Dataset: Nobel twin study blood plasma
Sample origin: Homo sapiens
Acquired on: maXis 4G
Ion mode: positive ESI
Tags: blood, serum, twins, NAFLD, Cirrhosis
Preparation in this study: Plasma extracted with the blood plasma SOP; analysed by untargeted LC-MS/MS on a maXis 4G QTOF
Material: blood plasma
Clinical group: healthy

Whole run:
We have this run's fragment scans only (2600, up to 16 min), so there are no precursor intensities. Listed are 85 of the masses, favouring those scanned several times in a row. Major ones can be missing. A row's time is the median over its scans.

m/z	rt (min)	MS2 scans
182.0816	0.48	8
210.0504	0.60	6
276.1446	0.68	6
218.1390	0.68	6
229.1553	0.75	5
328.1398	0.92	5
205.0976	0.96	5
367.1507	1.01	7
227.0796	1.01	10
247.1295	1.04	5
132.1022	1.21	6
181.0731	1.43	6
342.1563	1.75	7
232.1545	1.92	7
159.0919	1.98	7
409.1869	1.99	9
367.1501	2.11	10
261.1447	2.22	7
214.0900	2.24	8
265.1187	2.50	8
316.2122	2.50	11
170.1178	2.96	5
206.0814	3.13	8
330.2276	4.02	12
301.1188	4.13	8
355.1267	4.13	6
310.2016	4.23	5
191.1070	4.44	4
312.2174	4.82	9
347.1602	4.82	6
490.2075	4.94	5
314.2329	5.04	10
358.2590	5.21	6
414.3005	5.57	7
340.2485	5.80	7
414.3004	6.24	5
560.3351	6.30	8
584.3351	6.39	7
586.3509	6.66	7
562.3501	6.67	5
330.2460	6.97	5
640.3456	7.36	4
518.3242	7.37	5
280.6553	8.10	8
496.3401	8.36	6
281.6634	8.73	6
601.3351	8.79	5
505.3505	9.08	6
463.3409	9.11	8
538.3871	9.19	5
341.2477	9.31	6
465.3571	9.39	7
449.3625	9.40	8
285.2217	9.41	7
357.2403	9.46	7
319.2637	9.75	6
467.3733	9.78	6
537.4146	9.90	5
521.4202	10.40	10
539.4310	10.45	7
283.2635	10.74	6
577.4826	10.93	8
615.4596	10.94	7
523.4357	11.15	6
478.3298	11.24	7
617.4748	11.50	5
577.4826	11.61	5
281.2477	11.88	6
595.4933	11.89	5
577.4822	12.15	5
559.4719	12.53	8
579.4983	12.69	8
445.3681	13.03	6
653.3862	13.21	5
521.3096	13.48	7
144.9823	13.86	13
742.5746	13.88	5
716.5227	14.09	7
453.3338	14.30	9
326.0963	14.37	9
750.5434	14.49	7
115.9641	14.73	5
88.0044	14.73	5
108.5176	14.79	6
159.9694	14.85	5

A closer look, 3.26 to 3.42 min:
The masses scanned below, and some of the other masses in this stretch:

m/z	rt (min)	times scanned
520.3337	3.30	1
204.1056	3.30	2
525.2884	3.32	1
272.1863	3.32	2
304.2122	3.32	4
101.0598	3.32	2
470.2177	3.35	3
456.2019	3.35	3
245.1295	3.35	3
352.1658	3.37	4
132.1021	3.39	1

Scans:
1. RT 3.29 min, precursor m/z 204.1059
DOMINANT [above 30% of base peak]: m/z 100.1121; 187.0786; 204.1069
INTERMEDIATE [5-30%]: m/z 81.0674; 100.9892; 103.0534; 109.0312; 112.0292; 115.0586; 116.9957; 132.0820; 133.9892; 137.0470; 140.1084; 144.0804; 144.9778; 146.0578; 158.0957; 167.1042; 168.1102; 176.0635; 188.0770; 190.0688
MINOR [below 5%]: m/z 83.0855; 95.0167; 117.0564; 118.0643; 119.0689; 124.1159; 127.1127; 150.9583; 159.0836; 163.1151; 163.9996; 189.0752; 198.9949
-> Ion formula probably C9H18NO2S+.

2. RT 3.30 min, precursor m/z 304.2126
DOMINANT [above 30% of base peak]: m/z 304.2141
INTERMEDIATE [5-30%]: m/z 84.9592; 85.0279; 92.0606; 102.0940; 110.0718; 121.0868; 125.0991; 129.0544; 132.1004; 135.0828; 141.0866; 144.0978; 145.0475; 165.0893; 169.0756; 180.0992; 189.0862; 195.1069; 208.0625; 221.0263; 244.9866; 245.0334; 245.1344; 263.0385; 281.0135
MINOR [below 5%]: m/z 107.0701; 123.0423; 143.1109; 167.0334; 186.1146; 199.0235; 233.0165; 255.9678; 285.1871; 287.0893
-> Low-mass fragments fit 107.0701 C4H11O3+, 85.0279 C4H5O2+.

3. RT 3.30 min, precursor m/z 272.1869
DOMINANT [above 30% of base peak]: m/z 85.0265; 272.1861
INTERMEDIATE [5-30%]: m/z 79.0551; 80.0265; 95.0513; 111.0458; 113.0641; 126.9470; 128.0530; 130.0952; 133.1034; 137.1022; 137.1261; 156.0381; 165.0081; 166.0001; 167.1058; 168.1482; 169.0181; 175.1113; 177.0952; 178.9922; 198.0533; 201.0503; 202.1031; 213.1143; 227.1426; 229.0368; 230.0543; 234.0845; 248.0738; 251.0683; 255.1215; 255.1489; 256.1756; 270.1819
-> Ion formula probably C14H26NO4+. This scan alone may not settle the call. Much of the strong signal is not assigned to this ion.

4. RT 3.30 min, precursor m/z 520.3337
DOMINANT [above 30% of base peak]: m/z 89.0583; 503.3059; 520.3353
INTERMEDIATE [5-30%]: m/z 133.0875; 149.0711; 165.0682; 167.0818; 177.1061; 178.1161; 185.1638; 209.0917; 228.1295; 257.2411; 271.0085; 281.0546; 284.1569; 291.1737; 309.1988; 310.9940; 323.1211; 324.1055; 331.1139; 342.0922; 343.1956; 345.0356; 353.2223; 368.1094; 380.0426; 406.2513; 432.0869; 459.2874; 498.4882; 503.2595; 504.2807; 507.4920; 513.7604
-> Ion formula probably C22H50NO12+. This scan alone may not settle the call.

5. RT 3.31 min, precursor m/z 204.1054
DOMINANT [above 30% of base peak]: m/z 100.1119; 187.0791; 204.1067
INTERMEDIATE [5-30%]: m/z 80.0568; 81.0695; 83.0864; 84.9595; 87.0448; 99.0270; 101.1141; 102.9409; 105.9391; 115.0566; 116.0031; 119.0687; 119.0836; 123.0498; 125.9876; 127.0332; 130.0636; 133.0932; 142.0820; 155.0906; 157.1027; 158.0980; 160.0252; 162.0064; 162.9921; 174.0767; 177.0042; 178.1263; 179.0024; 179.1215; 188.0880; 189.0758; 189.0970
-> Ion formula probably C9H18NO2S+.
Annotated peaks: m/z 81.0695 C6H9+ (loss of C3H9NO2S); m/z 83.0864 C6H11+ (loss of C3H7NO2S); m/z 87.0448 C4H7O2+ (loss of C5H11NS); m/z 99.0270 C5H7S+ (loss of C4H11NO2); m/z 100.1119 C6H14N+ (loss of C3H4O2S); m/z 187.0791 C9H15O2S+ (loss of NH3); m/z 204.1067 precursor

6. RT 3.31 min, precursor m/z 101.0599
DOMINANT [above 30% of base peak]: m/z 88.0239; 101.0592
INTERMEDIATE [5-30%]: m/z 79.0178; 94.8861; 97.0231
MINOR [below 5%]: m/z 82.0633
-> Ion formula probably C5H9O2+. This scan alone may not settle the call.

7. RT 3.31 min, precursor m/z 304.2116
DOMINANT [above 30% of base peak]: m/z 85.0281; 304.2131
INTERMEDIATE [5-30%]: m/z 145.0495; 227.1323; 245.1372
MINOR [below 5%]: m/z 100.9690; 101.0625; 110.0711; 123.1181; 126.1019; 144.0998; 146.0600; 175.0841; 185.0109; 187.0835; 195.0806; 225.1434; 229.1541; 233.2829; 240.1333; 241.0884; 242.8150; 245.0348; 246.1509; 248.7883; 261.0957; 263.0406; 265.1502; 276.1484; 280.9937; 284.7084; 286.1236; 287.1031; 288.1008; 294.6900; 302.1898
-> Ion formula probably C15H30NO5+.

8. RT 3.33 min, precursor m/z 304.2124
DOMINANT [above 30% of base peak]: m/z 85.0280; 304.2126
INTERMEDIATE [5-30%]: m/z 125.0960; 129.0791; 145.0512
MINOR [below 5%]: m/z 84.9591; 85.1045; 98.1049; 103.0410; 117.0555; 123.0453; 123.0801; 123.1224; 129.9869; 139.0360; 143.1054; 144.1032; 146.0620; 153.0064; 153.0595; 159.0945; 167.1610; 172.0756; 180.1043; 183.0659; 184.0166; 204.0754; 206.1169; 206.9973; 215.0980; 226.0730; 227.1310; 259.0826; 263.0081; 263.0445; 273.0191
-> Lipid: CAR 8:0;O (C15H29NO5, [M+H]+). The places of the oxygens and of any double bond are not determined.
Annotated peaks: m/z 85.0280 C4H5O2+; m/z 117.0555 C5H9O3+ (loss of C10H21NO2); m/z 123.0801 C8H11O+; m/z 125.0960 C8H13O+ (loss of C7H17NO4); m/z 206.1169 C12H16NO2+; m/z 304.2126 precursor

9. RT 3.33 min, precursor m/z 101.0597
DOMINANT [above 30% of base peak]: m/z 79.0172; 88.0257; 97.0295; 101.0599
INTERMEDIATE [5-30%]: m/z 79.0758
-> Ion formula probably C5H9O2+. This scan alone may not settle the call.

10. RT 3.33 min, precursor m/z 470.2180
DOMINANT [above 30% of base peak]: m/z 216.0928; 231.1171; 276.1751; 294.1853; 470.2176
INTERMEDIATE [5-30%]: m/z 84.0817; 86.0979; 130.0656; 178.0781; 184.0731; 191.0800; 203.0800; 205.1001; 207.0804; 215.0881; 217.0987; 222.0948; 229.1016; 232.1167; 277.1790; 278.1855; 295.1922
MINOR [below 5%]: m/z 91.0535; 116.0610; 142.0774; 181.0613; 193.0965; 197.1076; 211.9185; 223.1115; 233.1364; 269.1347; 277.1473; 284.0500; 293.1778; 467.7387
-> Likely formula C26H31NO7 ([M+H]+, ion C26H32NO7+).
Annotated peaks: m/z 84.0817 C5H10N+; m/z 91.0535 C7H7+; m/z 130.0656 C9H8N+; m/z 207.0804 C15H11O+; m/z 216.0928 C17H12+•; m/z 223.1115 C16H15O+; m/z 229.1016 C18H13+; m/z 231.1171 C18H15+; m/z 276.1751 C20H22N+ (loss of C6H10O7); m/z 294.1853 C20H24NO+ (loss of C6H8O6); m/z 295.1922 C20H25NO+•; m/z 470.2176 precursor
Ranked candidates for C26H31NO7 [M+H]+: CN(C)CCC=C1c2ccccc2CC(OC2OC(C(=O)O)C(O)C(O)C2O)c2ccccc21 (in silico) (18%); C[N+](C)(CCC=C1c2ccccc2CC(O)c2ccccc21)C1OC(C(=O)[O-])C(O)C(O)C1O (9%); none of these (73%)

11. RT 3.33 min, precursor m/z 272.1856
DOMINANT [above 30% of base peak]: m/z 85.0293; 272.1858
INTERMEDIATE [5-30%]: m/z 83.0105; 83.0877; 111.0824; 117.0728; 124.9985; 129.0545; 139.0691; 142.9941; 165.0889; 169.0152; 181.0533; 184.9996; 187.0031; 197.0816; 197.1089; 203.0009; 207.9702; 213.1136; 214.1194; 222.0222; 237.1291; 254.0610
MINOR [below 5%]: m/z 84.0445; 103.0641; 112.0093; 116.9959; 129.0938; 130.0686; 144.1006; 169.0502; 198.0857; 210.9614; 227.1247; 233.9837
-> Lipid: CAR 7:1 (C14H25NO4, [M+H]+).
Annotated peaks: m/z 84.0445 C4H6NO+ (loss of C10H20O3); m/z 85.0293 C4H5O2+ (loss of C10H21NO2); m/z 129.0545 C6H9O3+ (loss of C8H17NO); m/z 272.1858 precursor

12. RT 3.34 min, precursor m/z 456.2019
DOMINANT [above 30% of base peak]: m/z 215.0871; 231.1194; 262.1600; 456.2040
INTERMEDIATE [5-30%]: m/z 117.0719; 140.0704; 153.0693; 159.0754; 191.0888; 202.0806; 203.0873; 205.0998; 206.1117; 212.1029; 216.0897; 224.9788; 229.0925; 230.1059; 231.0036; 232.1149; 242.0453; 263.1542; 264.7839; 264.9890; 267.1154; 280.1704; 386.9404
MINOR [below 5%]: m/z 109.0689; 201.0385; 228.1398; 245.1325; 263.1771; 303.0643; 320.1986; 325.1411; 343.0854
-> Likely formula C25H29NO7 ([M+H]+, ion C25H30NO7+).

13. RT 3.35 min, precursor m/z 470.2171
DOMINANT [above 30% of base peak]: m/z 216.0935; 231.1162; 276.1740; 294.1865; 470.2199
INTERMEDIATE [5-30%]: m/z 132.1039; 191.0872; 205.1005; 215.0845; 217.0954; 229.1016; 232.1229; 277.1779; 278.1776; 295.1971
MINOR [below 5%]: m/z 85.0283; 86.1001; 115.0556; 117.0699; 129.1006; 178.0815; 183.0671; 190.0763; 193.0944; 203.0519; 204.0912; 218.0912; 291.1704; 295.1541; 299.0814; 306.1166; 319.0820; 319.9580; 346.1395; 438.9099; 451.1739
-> Likely formula C26H31NO7 ([M+H]+, ion C26H32NO7+).
Annotated peaks: m/z 205.1005 C16H13+; m/z 216.0935 C17H12+•; m/z 229.1016 C18H13+; m/z 231.1162 C18H15+; m/z 276.1740 C20H22N+ (loss of C6H10O7); m/z 294.1865 C20H24NO+ (loss of C6H8O6); m/z 470.2199 precursor
Ranked candidates for C26H31NO7 [M+H]+: CN(C)CCC=C1c2ccccc2CC(OC2OC(C(=O)O)C(O)C(O)C2O)c2ccccc21 (in silico) (18%); C[N+](C)(CCC=C1c2ccccc2CC(O)c2ccccc21)C1OC(C(=O)[O-])C(O)C(O)C1O (9%); none of these (73%)

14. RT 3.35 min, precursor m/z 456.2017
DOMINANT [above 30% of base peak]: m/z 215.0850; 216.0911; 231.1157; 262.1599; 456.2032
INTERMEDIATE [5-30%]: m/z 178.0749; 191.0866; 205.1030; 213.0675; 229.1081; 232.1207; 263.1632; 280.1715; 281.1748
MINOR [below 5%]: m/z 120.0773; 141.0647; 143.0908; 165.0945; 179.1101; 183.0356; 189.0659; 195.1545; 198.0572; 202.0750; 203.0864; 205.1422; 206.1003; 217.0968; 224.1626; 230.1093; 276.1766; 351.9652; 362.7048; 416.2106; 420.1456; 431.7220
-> Likely formula C25H29NO7 ([M+H]+, ion C25H30NO7+). This scan alone may not settle the call.
Annotated peaks: m/z 191.0866 C15H11+; m/z 203.0864 C16H11+; m/z 215.0850 C17H11+; m/z 229.1081 C11H17O5+; m/z 262.1599 C19H20N+ (loss of C6H10O7); m/z 456.2032 precursor
Ranked candidates for C25H29NO7 [M+H]+: CNCCC=C1c2ccccc2CC(OC2OC(C(=O)O)C(O)C(O)C2O)c2ccccc21 (19%); CN(CCC=C1c2ccccc2CC(O)c2ccccc21)C1OC(C(=O)O)C(O)C(O)C1O (18%); none of these (63%)

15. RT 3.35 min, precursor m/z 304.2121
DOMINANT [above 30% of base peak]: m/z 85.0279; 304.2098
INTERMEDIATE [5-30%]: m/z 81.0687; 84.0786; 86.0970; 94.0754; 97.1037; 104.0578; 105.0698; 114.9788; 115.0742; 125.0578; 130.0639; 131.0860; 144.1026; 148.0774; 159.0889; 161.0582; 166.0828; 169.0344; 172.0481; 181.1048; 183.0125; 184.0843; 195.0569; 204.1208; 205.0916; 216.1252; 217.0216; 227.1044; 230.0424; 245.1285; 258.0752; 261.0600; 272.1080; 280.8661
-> CAR 8:0;O, C15H29NO5, [M+H]+; acylcarnitine by its class-specific fragments. The places of the oxygens and of any double bond are not determined.
Annotated peaks: m/z 85.0279 C4H5O2+; m/z 86.0970 C5H12N+; m/z 105.0698 C8H9+; m/z 131.0860 C10H11+; m/z 144.1026 C7H14NO2+ (loss of C8H16O3); m/z 304.2098 precursor

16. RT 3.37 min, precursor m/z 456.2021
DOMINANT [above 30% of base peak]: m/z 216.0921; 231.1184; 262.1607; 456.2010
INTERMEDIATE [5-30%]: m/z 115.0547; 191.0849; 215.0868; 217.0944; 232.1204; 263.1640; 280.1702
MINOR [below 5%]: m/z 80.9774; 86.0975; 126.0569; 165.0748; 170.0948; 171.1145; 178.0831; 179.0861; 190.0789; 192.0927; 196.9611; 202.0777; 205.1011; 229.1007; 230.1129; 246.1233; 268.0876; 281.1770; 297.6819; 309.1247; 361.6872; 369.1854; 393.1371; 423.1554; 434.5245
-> Composition C25H30NO7+; not identified further. This scan alone may not settle the call.

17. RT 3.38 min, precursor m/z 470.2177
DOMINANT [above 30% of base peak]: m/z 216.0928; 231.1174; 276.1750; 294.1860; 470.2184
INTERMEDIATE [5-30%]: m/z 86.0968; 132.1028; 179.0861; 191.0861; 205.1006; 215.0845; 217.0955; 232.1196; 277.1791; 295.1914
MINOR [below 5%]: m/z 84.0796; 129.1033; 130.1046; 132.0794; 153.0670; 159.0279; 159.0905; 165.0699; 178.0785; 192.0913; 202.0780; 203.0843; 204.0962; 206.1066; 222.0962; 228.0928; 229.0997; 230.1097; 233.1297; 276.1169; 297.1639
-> Likely formula C26H31NO7 ([M+H]+, ion C26H32NO7+).
Annotated peaks: m/z 86.0968 C5H12N+; m/z 132.1028 C6H14NO2+; m/z 179.0861 C14H11+; m/z 191.0861 C15H11+; m/z 205.1006 C16H13+; m/z 216.0928 C17H12+•; m/z 231.1174 C18H15+; m/z 276.1750 C20H22N+ (loss of C6H10O7); m/z 294.1860 C20H24NO+ (loss of C6H8O6); m/z 470.2184 precursor
Ranked candidates for C26H31NO7 [M+H]+: CN(C)CCC=C1c2ccccc2CC(OC2OC(C(=O)O)C(O)C(O)C2O)c2ccccc21 (in silico) (18%); C[N+](C)(CCC=C1c2ccccc2CC(O)c2ccccc21)C1OC(C(=O)[O-])C(O)C(O)C1O (9%); none of these (73%)

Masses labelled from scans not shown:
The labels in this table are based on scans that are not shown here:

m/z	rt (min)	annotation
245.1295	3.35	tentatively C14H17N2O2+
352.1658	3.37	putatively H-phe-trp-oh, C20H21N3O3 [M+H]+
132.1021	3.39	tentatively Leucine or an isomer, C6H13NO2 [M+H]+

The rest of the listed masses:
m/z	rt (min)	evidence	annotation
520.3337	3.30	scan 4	tentatively C22H50NO12+
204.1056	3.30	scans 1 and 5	tentatively C9H18NO2S+
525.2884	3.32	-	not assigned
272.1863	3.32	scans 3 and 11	CAR 7:1, C14H25NO4 [M+H]+
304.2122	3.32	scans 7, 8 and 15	CAR 8:0;O, C15H29NO5 [M+H]+
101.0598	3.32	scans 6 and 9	tentatively C5H9O2+
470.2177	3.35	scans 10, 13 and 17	probably C26H31NO7 [M+H]+
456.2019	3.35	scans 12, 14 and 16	probably C25H29NO7 [M+H]+